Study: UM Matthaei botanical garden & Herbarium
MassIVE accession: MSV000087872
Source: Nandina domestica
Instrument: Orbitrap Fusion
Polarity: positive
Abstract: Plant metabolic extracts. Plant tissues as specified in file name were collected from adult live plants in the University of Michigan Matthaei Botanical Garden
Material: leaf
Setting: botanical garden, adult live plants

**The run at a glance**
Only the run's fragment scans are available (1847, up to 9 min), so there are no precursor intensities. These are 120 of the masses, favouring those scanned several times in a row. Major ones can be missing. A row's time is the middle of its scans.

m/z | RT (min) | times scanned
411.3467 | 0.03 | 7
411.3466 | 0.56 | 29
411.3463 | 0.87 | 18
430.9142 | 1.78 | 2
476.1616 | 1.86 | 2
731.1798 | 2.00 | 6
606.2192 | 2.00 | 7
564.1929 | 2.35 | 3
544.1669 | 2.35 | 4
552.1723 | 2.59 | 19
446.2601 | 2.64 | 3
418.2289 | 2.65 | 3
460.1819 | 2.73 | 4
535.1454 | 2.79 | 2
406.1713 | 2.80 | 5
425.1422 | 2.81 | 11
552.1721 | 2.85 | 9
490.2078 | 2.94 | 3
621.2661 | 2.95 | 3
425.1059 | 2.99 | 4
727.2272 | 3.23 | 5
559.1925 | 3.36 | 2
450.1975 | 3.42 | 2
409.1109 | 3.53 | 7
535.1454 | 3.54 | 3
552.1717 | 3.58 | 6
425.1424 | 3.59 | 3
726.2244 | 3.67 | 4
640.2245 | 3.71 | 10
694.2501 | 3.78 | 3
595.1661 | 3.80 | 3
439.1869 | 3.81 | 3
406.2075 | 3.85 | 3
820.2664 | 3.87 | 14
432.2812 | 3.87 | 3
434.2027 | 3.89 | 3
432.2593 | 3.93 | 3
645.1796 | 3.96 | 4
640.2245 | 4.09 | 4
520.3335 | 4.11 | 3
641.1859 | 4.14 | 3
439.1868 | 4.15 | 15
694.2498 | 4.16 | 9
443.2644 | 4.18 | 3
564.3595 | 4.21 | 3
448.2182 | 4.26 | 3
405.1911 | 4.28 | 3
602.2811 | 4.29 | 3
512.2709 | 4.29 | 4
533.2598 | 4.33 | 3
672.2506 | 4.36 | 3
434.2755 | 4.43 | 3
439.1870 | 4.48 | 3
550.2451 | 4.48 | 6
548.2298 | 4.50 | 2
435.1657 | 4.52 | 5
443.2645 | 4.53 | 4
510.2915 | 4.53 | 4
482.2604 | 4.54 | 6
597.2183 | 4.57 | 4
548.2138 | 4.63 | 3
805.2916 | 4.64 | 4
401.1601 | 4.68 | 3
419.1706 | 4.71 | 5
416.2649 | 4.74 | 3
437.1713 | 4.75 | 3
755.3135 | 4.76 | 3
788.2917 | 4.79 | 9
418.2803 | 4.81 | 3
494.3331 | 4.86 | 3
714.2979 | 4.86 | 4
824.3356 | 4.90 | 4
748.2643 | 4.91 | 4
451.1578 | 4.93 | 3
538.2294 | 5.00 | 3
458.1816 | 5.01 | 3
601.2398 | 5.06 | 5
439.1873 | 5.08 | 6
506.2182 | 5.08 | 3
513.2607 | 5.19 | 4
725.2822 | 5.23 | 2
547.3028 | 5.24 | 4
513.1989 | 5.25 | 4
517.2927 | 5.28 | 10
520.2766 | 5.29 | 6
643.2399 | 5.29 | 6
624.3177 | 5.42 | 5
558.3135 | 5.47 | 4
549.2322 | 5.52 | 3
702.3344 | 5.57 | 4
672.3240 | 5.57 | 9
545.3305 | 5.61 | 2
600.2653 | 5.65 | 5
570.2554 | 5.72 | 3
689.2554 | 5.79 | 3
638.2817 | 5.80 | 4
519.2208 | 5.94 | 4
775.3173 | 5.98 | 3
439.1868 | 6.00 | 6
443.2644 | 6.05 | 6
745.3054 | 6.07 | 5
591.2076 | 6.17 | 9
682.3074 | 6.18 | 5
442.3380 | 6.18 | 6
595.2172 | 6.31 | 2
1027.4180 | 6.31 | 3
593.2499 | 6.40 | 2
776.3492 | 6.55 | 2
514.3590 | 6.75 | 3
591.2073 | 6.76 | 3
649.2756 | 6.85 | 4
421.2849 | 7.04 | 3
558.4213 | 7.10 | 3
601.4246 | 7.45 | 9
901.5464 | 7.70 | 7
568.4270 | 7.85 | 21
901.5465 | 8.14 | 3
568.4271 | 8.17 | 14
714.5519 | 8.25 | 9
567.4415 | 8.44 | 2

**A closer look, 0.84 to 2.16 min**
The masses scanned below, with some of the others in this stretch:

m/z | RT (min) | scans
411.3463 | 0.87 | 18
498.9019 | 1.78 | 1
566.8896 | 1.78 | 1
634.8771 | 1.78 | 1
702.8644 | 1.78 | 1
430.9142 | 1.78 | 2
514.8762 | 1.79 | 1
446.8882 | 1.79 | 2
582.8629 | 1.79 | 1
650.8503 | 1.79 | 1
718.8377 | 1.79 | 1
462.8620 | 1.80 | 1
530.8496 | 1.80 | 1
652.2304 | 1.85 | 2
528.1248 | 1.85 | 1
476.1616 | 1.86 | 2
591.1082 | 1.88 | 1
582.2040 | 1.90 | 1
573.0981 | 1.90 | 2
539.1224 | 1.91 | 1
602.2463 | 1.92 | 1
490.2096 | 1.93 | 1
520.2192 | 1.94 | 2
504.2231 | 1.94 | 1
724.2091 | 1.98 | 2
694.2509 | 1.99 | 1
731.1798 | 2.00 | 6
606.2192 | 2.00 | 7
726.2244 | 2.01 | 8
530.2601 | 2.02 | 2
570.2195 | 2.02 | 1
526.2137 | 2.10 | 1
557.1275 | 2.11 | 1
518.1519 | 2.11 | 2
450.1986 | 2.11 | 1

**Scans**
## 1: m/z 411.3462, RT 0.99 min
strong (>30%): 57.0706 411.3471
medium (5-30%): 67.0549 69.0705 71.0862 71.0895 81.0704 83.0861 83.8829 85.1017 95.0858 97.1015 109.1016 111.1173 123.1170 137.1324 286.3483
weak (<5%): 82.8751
Ion formula probably C25H47O4+.
Peaks:
- 57.0706 = C4H9+
- 67.0549 = C5H7+
- 69.0705 = C5H9+
- 71.0862 = C5H11+
- 81.0704 = C6H9+
- 83.0861 = C6H11+
- 85.1017 = C6H13+
- 95.0858 = C7H11+
- 97.1015 = C7H13+
- 109.1016 = C8H13+
- 111.1173 = C8H15+
- 123.1170 = C9H15+
- 137.1324 = C10H17+
- 411.3471 = C25H47O4+ precursor

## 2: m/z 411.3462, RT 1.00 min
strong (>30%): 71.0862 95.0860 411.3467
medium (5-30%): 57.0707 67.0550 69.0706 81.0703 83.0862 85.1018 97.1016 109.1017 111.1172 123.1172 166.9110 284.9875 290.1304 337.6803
Ion formula probably C25H47O4+.
Peaks:
- 57.0707 = C4H9+
- 67.0550 = C5H7+
- 69.0706 = C5H9+
- 71.0862 = C5H11+
- 81.0703 = C6H9+
- 83.0862 = C6H11+
- 85.1018 = C6H13+
- 95.0860 = C7H11+
- 97.1016 = C7H13+
- 109.1017 = C8H13+
- 111.1172 = C8H15+
- 123.1172 = C9H15+
- 411.3467 = C25H47O4+ precursor

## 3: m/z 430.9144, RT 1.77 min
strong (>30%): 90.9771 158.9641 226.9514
Reads as salt cluster ion.

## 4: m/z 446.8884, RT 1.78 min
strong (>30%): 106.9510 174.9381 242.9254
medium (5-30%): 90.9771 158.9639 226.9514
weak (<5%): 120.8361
Reads as inorganic or metal-containing ion.

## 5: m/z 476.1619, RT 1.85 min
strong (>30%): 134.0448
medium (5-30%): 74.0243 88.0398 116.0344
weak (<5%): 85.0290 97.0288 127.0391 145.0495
The ion is C16H30NO15+. This scan alone may not settle the call.
Peaks:
- 145.0495 = C6H9O4+

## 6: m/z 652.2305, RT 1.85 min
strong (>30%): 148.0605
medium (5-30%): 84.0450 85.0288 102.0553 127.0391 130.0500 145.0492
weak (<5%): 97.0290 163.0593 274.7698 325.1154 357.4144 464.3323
Candidate ion formulas, none certain: C23H42NO20+, score 0.66. Under C23H42NO20+: fragment formulas: 148.0605 C5H10NO4+, 145.0492 C6H9O4+, 130.0500 C5H8NO3+, 127.0391 C6H7O3+, 102.0553 C4H8NO2+, 85.0288 C4H5O2+, 84.0450 C4H6NO+. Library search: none.

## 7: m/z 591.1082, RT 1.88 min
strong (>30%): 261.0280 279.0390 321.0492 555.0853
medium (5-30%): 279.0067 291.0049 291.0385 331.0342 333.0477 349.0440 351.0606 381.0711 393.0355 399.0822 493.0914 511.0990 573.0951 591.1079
Losses from the precursor: 2 H2O to 555.0853. Candidate ion formulas, none certain: C18H28N2O18P+, score 0.10. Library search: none.

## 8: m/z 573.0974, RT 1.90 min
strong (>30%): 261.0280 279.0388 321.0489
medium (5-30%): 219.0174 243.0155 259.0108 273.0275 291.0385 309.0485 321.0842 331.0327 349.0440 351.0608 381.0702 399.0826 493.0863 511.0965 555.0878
Losses from the precursor: H2O to 555.0878. Candidate ion formulas, none certain: C18H26N2O17P+, score 0.12. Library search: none.

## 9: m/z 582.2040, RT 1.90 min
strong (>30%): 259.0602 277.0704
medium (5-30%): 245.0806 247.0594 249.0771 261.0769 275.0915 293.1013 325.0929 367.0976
Ion formula probably C23H36NO16+. This ion alone may not settle the call.
Peaks:
- 245.0806 = C14H13O4+
- 247.0594 = C13H11O5+
- 249.0771 = C13H13O5+
- 259.0602 = C14H11O5+
- 261.0769 = C14H13O5+
- 275.0915 = C15H15O5+
- 277.0704 = C14H13O6+
- 293.1013 = C15H17O6+
- 325.0929 = C15H17O8+

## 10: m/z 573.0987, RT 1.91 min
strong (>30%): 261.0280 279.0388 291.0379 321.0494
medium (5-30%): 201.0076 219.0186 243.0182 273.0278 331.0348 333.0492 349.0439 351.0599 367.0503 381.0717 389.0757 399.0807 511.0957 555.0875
Losses from the precursor: H2O to 555.0875. Candidate ion formulas, none certain: C25H21N2O14+, score 0.25. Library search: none.

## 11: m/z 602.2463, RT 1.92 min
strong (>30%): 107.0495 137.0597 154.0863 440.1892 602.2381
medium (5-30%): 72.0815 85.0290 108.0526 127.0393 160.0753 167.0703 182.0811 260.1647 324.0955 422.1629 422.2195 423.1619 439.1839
Ion formula probably C27H40NO14+. This scan alone may not settle the call.
Peaks:
- 85.0290 = C4H5O2+
- 107.0495 = C7H7O+
- 127.0393 = C6H7O3+
- 137.0597 = C8H9O2+
- 154.0863 = C8H12NO2+
- 160.0753 = C10H10NO+
- 167.0703 = C9H11O3+
- 182.0811 = C9H12NO3+
- 260.1647 = C16H22NO2+
- 422.2195 = C22H32NO7+
- 439.1839 = C21H29NO9+•
- 602.2381 = C27H40NO14+ precursor

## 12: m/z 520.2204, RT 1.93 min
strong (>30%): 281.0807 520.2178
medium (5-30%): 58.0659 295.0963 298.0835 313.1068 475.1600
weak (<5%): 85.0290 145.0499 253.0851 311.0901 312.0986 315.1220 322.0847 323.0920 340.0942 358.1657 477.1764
The ion is C26H34NO10+.
Peaks:
- 58.0659 = C3H8N+
- 85.0290 = C4H5O2+
- 281.0807 = C17H13O4+
- 295.0963 = C18H15O4+
- 298.0835 = C17H14O5+•
- 311.0901 = C18H15O5+
- 313.1068 = C18H17O5+
- 358.1657 = C20H24NO5+
- 475.1600 = C24H27O10+ (loss of C2H7N)
- 520.2178 = C26H34NO10+ precursor

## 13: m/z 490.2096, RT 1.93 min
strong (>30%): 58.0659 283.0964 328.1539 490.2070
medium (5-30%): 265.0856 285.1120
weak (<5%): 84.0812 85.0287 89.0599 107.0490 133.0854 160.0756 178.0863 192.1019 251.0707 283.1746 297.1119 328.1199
The ion is C25H32NO9+.
Peaks:
- 58.0659 = C3H8N+
- 178.0863 = C10H12NO2+
- 251.0707 = C16H11O3+
- 265.0856 = C17H13O3+
- 283.0964 = C17H15O4+
- 285.1120 = C17H17O4+
- 328.1539 = C19H22NO4+
- 490.2070 = C25H32NO9+ precursor

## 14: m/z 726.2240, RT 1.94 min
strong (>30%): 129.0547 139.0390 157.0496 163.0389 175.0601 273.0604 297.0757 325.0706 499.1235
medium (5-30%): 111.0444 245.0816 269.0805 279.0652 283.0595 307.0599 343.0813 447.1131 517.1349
C32H40NO18+; most likely C32H36O18 as [M+NH4]+. No structure assigned.
Peaks:
- 111.0444 = C6H7O2+
- 129.0547 = C6H9O3+
- 139.0390 = C7H7O3+
- 157.0496 = C7H9O4+
- 163.0389 = C9H7O3+
- 175.0601 = C7H11O5+
- 245.0816 = C14H13O4+
- 269.0805 = C16H13O4+
- 273.0604 = C11H13O8+
- 279.0652 = C17H11O4+
- 283.0595 = C16H11O5+
- 297.0757 = C17H13O5+
- 307.0599 = C18H11O5+
- 325.0706 = C18H13O6+
- 343.0813 = C18H15O7+
- 447.1131 = C18H23O13+
- 499.1235 = C25H23O11+
- 517.1349 = C25H25O12+

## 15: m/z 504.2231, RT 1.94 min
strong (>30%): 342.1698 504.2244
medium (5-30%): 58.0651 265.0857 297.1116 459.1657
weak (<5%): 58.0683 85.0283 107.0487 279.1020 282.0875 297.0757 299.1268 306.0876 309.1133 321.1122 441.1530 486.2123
The ion is C26H34NO9+.
Peaks:
- 58.0651 = C3H8N+
- 265.0857 = C17H13O3+
- 297.1116 = C18H17O4+
- 342.1698 = C20H24NO4+
- 459.1657 = C24H27O9+ (loss of C2H7N)
- 504.2244 = C26H34NO9+ precursor

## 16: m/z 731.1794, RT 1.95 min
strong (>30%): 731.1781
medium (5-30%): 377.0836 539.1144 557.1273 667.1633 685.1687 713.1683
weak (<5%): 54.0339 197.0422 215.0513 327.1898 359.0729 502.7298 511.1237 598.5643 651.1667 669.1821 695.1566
Appears at about the same time as scan 14, and together they fit one molecule, C32H36O18, as [M+NH4]+ there and [M+Na]+ here. The ion is then C32H36NaO18+.
Peaks:
- 197.0422 = C7H10NaO5+
- 359.0729 = C16H16NaO8+
- 377.0836 = C16H18NaO9+
- 539.1144 = C25H24NaO12+
- 651.1667 = C31H32NaO14+ (loss of CH4O4)
- 667.1633 = C31H32NaO15+ (loss of CH2O2 + H2O)
- 669.1821 = C31H34NaO15+ (loss of CH2O3)
- 713.1683 = C32H34NaO17+ (loss of H2O)
- 731.1781 = C32H36NaO18+ precursor

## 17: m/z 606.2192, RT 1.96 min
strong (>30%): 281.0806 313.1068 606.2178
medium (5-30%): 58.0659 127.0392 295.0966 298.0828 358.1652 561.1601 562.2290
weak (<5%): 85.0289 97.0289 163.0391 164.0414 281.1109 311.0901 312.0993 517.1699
C29H36NO13+; most likely C29H35NO13 as [M+H]+. No structure assigned.
Peaks:
- 58.0659 = C3H8N+
- 85.0289 = C4H5O2+
- 97.0289 = C5H5O2+
- 127.0392 = C6H7O3+
- 163.0391 = C9H7O3+
- 281.0806 = C17H13O4+
- 295.0966 = C18H15O4+
- 298.0828 = C17H14O5+•
- 311.0901 = C18H15O5+
- 313.1068 = C18H17O5+
- 358.1652 = C20H24NO5+
- 517.1699 = C26H29O11+ (loss of C3H7NO2)
- 561.1601 = C27H29O13+ (loss of C2H7N)
- 562.2290 = C28H36NO11+ (loss of CO2)
- 606.2178 = C29H36NO13+ precursor

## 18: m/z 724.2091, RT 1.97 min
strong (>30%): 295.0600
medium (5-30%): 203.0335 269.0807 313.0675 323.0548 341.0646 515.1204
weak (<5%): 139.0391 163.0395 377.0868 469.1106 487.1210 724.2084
C32H38NO18+; most likely C32H34O18 as [M+NH4]+. No structure assigned.
Peaks:
- 203.0335 = C11H7O4+
- 269.0807 = C16H13O4+
- 295.0600 = C17H11O5+
- 323.0548 = C18H11O6+
- 341.0646 = C18H13O7+
- 377.0868 = C18H17O9+
- 515.1204 = C25H23O12+
- 724.2084 = C32H38NO18+ precursor
Possible structures for C32H34O18 [M+NH4]+ (probability):
- O=C(OC1CC(O)(C(=O)O)CC(O)C1O)C1=Cc2cc(O)c(O)cc2C(c2ccc(O)c(O)c2)C1C(=O)OC1CC(O)(C(=O)O)CC(O)C1O, p=0.15
- O=C(C=Cc1cc(O)c2c(c1)C(C(=O)OC1CC(O)(C(=O)O)CC(O)C1O)C(c1ccc(O)c(O)c1)O2)OC1CC(O)(C(=O)O)CC(O)C1O, p=0.06
- O=C(C=Cc1ccc(O)c2c1C(C(=O)OC1CC(O)(C(=O)O)CC(O)C1O)C(c1ccc(O)c(O)c1)O2)OC1CC(O)(C(=O)O)CC(O)C1O, p=0.04
- O=C(C=Cc1cc(O)c2c(c1)C(c1ccc(O)c(O)c1)C(C(=O)OC1CC(O)(C(=O)O)CC(O)C1O)O2)OC1CC(O)(C(=O)O)CC(O)C1O, p=0.04
- none of these, p=0.71

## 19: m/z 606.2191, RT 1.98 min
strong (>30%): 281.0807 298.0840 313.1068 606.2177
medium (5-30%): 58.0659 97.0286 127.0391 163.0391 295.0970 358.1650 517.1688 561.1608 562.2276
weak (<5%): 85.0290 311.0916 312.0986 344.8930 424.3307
C29H36NO13+; most likely C29H35NO13 as [M+H]+. No structure assigned.
Peaks:
- 58.0659 = C3H8N+
- 85.0290 = C4H5O2+
- 97.0286 = C5H5O2+
- 127.0391 = C6H7O3+
- 163.0391 = C9H7O3+
- 281.0807 = C17H13O4+
- 295.0970 = C18H15O4+
- 298.0840 = C17H14O5+•
- 311.0916 = C18H15O5+
- 313.1068 = C18H17O5+
- 358.1650 = C20H24NO5+
- 517.1688 = C26H29O11+ (loss of C3H7NO2)
- 561.1608 = C27H29O13+ (loss of C2H7N)
- 562.2276 = C28H36NO11+ (loss of CO2)
- 606.2177 = C29H36NO13+ precursor

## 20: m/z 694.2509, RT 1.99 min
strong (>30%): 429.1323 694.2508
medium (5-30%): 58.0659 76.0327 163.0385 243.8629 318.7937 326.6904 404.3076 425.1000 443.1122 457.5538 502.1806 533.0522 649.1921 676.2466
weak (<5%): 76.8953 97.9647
Losses from the precursor: C2H7N to 649.1921. Fragments with one fitting formula: 58.0659 C3H8N+. Candidate ion formulas, none certain: C34H42ClN3NaO9+, score 0.10. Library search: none.

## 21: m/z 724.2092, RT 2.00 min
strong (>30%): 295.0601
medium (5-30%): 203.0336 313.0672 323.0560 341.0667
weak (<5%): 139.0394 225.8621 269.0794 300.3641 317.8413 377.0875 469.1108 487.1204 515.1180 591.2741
C32H38NO18+; most likely C32H34O18 as [M+NH4]+. No structure assigned.
Peaks:
- 203.0336 = C11H7O4+
- 295.0601 = C17H11O5+
- 323.0560 = C18H11O6+
- 341.0667 = C18H13O7+
- 515.1180 = C25H23O12+
Possible structures for C32H34O18 [M+NH4]+ (probability):
- O=C(OC1CC(O)(C(=O)O)CC(O)C1O)C1=Cc2cc(O)c(O)cc2C(c2ccc(O)c(O)c2)C1C(=O)OC1CC(O)(C(=O)O)CC(O)C1O, p=0.15
- O=C(C=Cc1cc(O)c2c(c1)C(C(=O)OC1CC(O)(C(=O)O)CC(O)C1O)C(c1ccc(O)c(O)c1)O2)OC1CC(O)(C(=O)O)CC(O)C1O, p=0.06
- O=C(C=Cc1ccc(O)c2c1C(C(=O)OC1CC(O)(C(=O)O)CC(O)C1O)C(c1ccc(O)c(O)c1)O2)OC1CC(O)(C(=O)O)CC(O)C1O, p=0.04
- O=C(C=Cc1cc(O)c2c(c1)C(c1ccc(O)c(O)c1)C(C(=O)OC1CC(O)(C(=O)O)CC(O)C1O)O2)OC1CC(O)(C(=O)O)CC(O)C1O, p=0.04
- none of these, p=0.71

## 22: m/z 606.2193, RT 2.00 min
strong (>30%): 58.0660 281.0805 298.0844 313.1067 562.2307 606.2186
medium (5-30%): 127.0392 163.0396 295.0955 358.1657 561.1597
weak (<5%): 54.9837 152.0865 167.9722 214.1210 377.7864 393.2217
C29H36NO13+; most likely C29H35NO13 as [M+H]+. No structure assigned.
Peaks:
- 58.0660 = C3H8N+
- 127.0392 = C6H7O3+
- 163.0396 = C9H7O3+
- 281.0805 = C17H13O4+
- 295.0955 = C18H15O4+
- 298.0844 = C17H14O5+•
- 313.1067 = C18H17O5+
- 358.1657 = C20H24NO5+
- 561.1597 = C27H29O13+ (loss of C2H7N)
- 562.2307 = C28H36NO11+ (loss of CO2)
- 606.2186 = C29H36NO13+ precursor

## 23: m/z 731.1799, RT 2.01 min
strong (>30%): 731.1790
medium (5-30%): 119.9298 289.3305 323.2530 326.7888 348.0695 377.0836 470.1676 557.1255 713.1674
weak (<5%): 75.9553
Appears at about the same time as scan 14, and the two masses fit one molecule, C32H36O18, as [M+NH4]+ there and [M+Na]+ here. The ion is then C32H36NaO18+.
Peaks:
- 348.0695 = C13H16O11+•
- 377.0836 = C16H18NaO9+
- 557.1255 = C25H26NaO13+
- 713.1674 = C32H34NaO17+ (loss of H2O)
- 731.1790 = C32H36NaO18+ precursor

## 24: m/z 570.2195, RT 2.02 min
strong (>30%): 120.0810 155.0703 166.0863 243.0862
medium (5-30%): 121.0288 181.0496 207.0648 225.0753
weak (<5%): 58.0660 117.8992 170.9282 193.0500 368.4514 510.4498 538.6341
Candidate ion formulas, none certain: C26H36NO13+, score 0.84. If right, neutral C26H32O13, [M+NH4]+. Under C26H36NO13+: peaks explained: 243.0862 C11H15O6+, 225.0753 C11H13O5+, 207.0648 C11H11O4+, 193.0500 C10H9O4+, 181.0496 C9H9O4+, 166.0863 C9H12NO2+, 155.0703 C8H11O3+, 121.0288 C7H5O2+. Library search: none.

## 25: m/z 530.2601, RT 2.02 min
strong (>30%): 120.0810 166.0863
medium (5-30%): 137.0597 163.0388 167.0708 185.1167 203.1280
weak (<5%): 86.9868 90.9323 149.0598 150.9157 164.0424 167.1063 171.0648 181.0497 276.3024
Candidate ion formulas, none certain: C25H40NO11+, score 0.88. If right, neutral C25H36O11, [M+NH4]+. Under C25H40NO11+: assigned ions: 203.1280 C10H19O4+, 185.1167 C10H17O3+, 181.0497 C9H9O4+, 167.0708 C9H11O3+, 166.0863 C9H12NO2+, 163.0388 C9H7O3+, 137.0597 C8H9O2+. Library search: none.

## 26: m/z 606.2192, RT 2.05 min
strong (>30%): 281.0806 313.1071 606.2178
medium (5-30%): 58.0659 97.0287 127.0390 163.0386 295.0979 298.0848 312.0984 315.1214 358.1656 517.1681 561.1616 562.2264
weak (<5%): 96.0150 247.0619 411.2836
C29H36NO13+; most likely C29H35NO13 as [M+H]+. No structure assigned.
Peaks:
- 58.0659 = C3H8N+
- 97.0287 = C5H5O2+
- 127.0390 = C6H7O3+
- 163.0386 = C9H7O3+
- 281.0806 = C17H13O4+
- 295.0979 = C18H15O4+
- 298.0848 = C17H14O5+•
- 313.1071 = C18H17O5+
- 315.1214 = C18H19O5+
- 358.1656 = C20H24NO5+
- 561.1616 = C27H29O13+ (loss of C2H7N)
- 562.2264 = C28H36NO11+ (loss of CO2)
- 606.2178 = C29H36NO13+ precursor

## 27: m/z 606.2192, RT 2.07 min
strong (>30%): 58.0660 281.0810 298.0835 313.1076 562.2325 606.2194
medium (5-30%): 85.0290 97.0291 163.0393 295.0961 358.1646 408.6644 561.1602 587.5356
C29H36NO13+; most likely C29H35NO13 as [M+H]+. No structure assigned.
Peaks:
- 58.0660 = C3H8N+
- 85.0290 = C4H5O2+
- 97.0291 = C5H5O2+
- 163.0393 = C9H7O3+
- 281.0810 = C17H13O4+
- 295.0961 = C18H15O4+
- 298.0835 = C17H14O5+•
- 313.1076 = C18H17O5+
- 358.1646 = C20H24NO5+
- 561.1602 = C27H29O13+ (loss of C2H7N)
- 606.2194 = C29H36NO13+ precursor

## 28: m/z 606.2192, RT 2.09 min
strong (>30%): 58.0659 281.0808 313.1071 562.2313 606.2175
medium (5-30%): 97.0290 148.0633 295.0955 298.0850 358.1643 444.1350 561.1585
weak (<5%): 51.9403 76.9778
C29H36NO13+; most likely C29H35NO13 as [M+H]+. No structure assigned.
Peaks:
- 58.0659 = C3H8N+
- 97.0290 = C5H5O2+
- 281.0808 = C17H13O4+
- 295.0955 = C18H15O4+
- 298.0850 = C17H14O5+•
- 313.1071 = C18H17O5+
- 358.1643 = C20H24NO5+
- 561.1585 = C27H29O13+ (loss of C2H7N)
- 562.2313 = C28H36NO11+ (loss of CO2)
- 606.2175 = C29H36NO13+ precursor

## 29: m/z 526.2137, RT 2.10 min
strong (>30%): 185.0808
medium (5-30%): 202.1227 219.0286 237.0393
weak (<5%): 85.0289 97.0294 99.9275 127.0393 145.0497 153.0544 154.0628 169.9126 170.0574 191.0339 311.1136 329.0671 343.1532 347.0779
The ion is C21H36NO14+.
Peaks:
- 85.0289 = C4H5O2+
- 185.0808 = C9H13O4+
- 202.1227 = C13H16NO+
- 219.0286 = C11H7O5+
- 237.0393 = C11H9O6+

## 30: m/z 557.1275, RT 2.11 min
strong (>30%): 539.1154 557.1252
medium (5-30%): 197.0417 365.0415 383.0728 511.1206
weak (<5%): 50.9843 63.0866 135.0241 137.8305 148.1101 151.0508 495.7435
Ion formula probably C25H26NaO13+.
Peaks:
- 50.9843 = CNaO+
- 197.0417 = C7H10NaO5+
- 383.0728 = C18H16NaO8+
- 511.1206 = C24H24NaO11+ (loss of CH2O2)
- 539.1154 = C25H24NaO12+ (loss of H2O)
- 557.1252 = C25H26NaO13+ precursor

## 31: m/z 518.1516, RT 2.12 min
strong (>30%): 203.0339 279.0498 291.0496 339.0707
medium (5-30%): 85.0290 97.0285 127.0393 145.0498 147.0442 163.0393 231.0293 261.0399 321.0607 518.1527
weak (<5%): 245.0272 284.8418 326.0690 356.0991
C21H28NO14+; most likely C21H24O14 as [M+NH4]+. No structure assigned.
Peaks:
- 85.0290 = C4H5O2+
- 97.0285 = C5H5O2+
- 127.0393 = C6H7O3+
- 145.0498 = C6H9O4+
- 147.0442 = C9H7O2+
- 163.0393 = C9H7O3+
- 203.0339 = C11H7O4+
- 231.0293 = C12H7O5+
- 261.0399 = C13H9O6+
- 279.0498 = C13H11O7+
- 291.0496 = C14H11O7+
- 321.0607 = C15H13O8+
- 339.0707 = C15H15O9+
- 356.0991 = C15H18NO9+
- 518.1527 = C21H28NO14+ precursor

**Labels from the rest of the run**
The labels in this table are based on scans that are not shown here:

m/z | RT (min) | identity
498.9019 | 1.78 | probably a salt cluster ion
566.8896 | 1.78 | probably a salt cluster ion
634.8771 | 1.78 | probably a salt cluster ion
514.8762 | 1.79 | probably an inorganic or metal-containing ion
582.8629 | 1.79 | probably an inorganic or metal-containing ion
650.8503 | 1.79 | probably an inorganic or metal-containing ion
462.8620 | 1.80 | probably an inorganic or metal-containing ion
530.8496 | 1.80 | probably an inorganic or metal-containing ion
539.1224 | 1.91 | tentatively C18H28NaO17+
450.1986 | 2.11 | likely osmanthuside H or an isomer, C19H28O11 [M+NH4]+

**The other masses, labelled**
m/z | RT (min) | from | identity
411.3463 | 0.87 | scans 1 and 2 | tentatively C25H47O4+
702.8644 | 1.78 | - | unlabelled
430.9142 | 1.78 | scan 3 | probably a salt cluster ion
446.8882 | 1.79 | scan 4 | probably an inorganic or metal-containing ion
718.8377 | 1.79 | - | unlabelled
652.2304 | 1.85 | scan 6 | unlabelled
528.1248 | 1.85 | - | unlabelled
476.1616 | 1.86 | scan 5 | probably C16H30NO15+
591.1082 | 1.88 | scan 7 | unlabelled
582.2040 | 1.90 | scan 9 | tentatively C23H36NO16+
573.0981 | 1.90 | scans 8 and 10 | unlabelled
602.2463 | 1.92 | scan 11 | tentatively C27H40NO14+
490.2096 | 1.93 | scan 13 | C25H32NO9+
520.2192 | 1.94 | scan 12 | C26H34NO10+
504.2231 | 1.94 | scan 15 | C26H34NO9+
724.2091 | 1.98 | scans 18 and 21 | probably C32H34O18 [M+NH4]+
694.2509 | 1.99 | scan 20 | unlabelled
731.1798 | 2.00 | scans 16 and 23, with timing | probably [M+Na]+ of the molecule that gives 726.2244 (C32H36O18)
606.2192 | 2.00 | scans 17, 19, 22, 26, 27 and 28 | probably C29H35NO13 [M+H]+
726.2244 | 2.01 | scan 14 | probably C32H36O18 [M+NH4]+
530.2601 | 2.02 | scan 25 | unlabelled
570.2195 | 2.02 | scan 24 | unlabelled
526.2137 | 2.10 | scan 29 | C21H36NO14+
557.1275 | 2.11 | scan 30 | tentatively C25H26NaO13+
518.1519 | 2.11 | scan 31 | probably C21H24O14 [M+NH4]+

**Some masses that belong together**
- At 2.01 min, 2 masses probably come from one molecule, C32H36O18: 726.2244 [M+NH4]+ and 731.1798 [M+Na]+.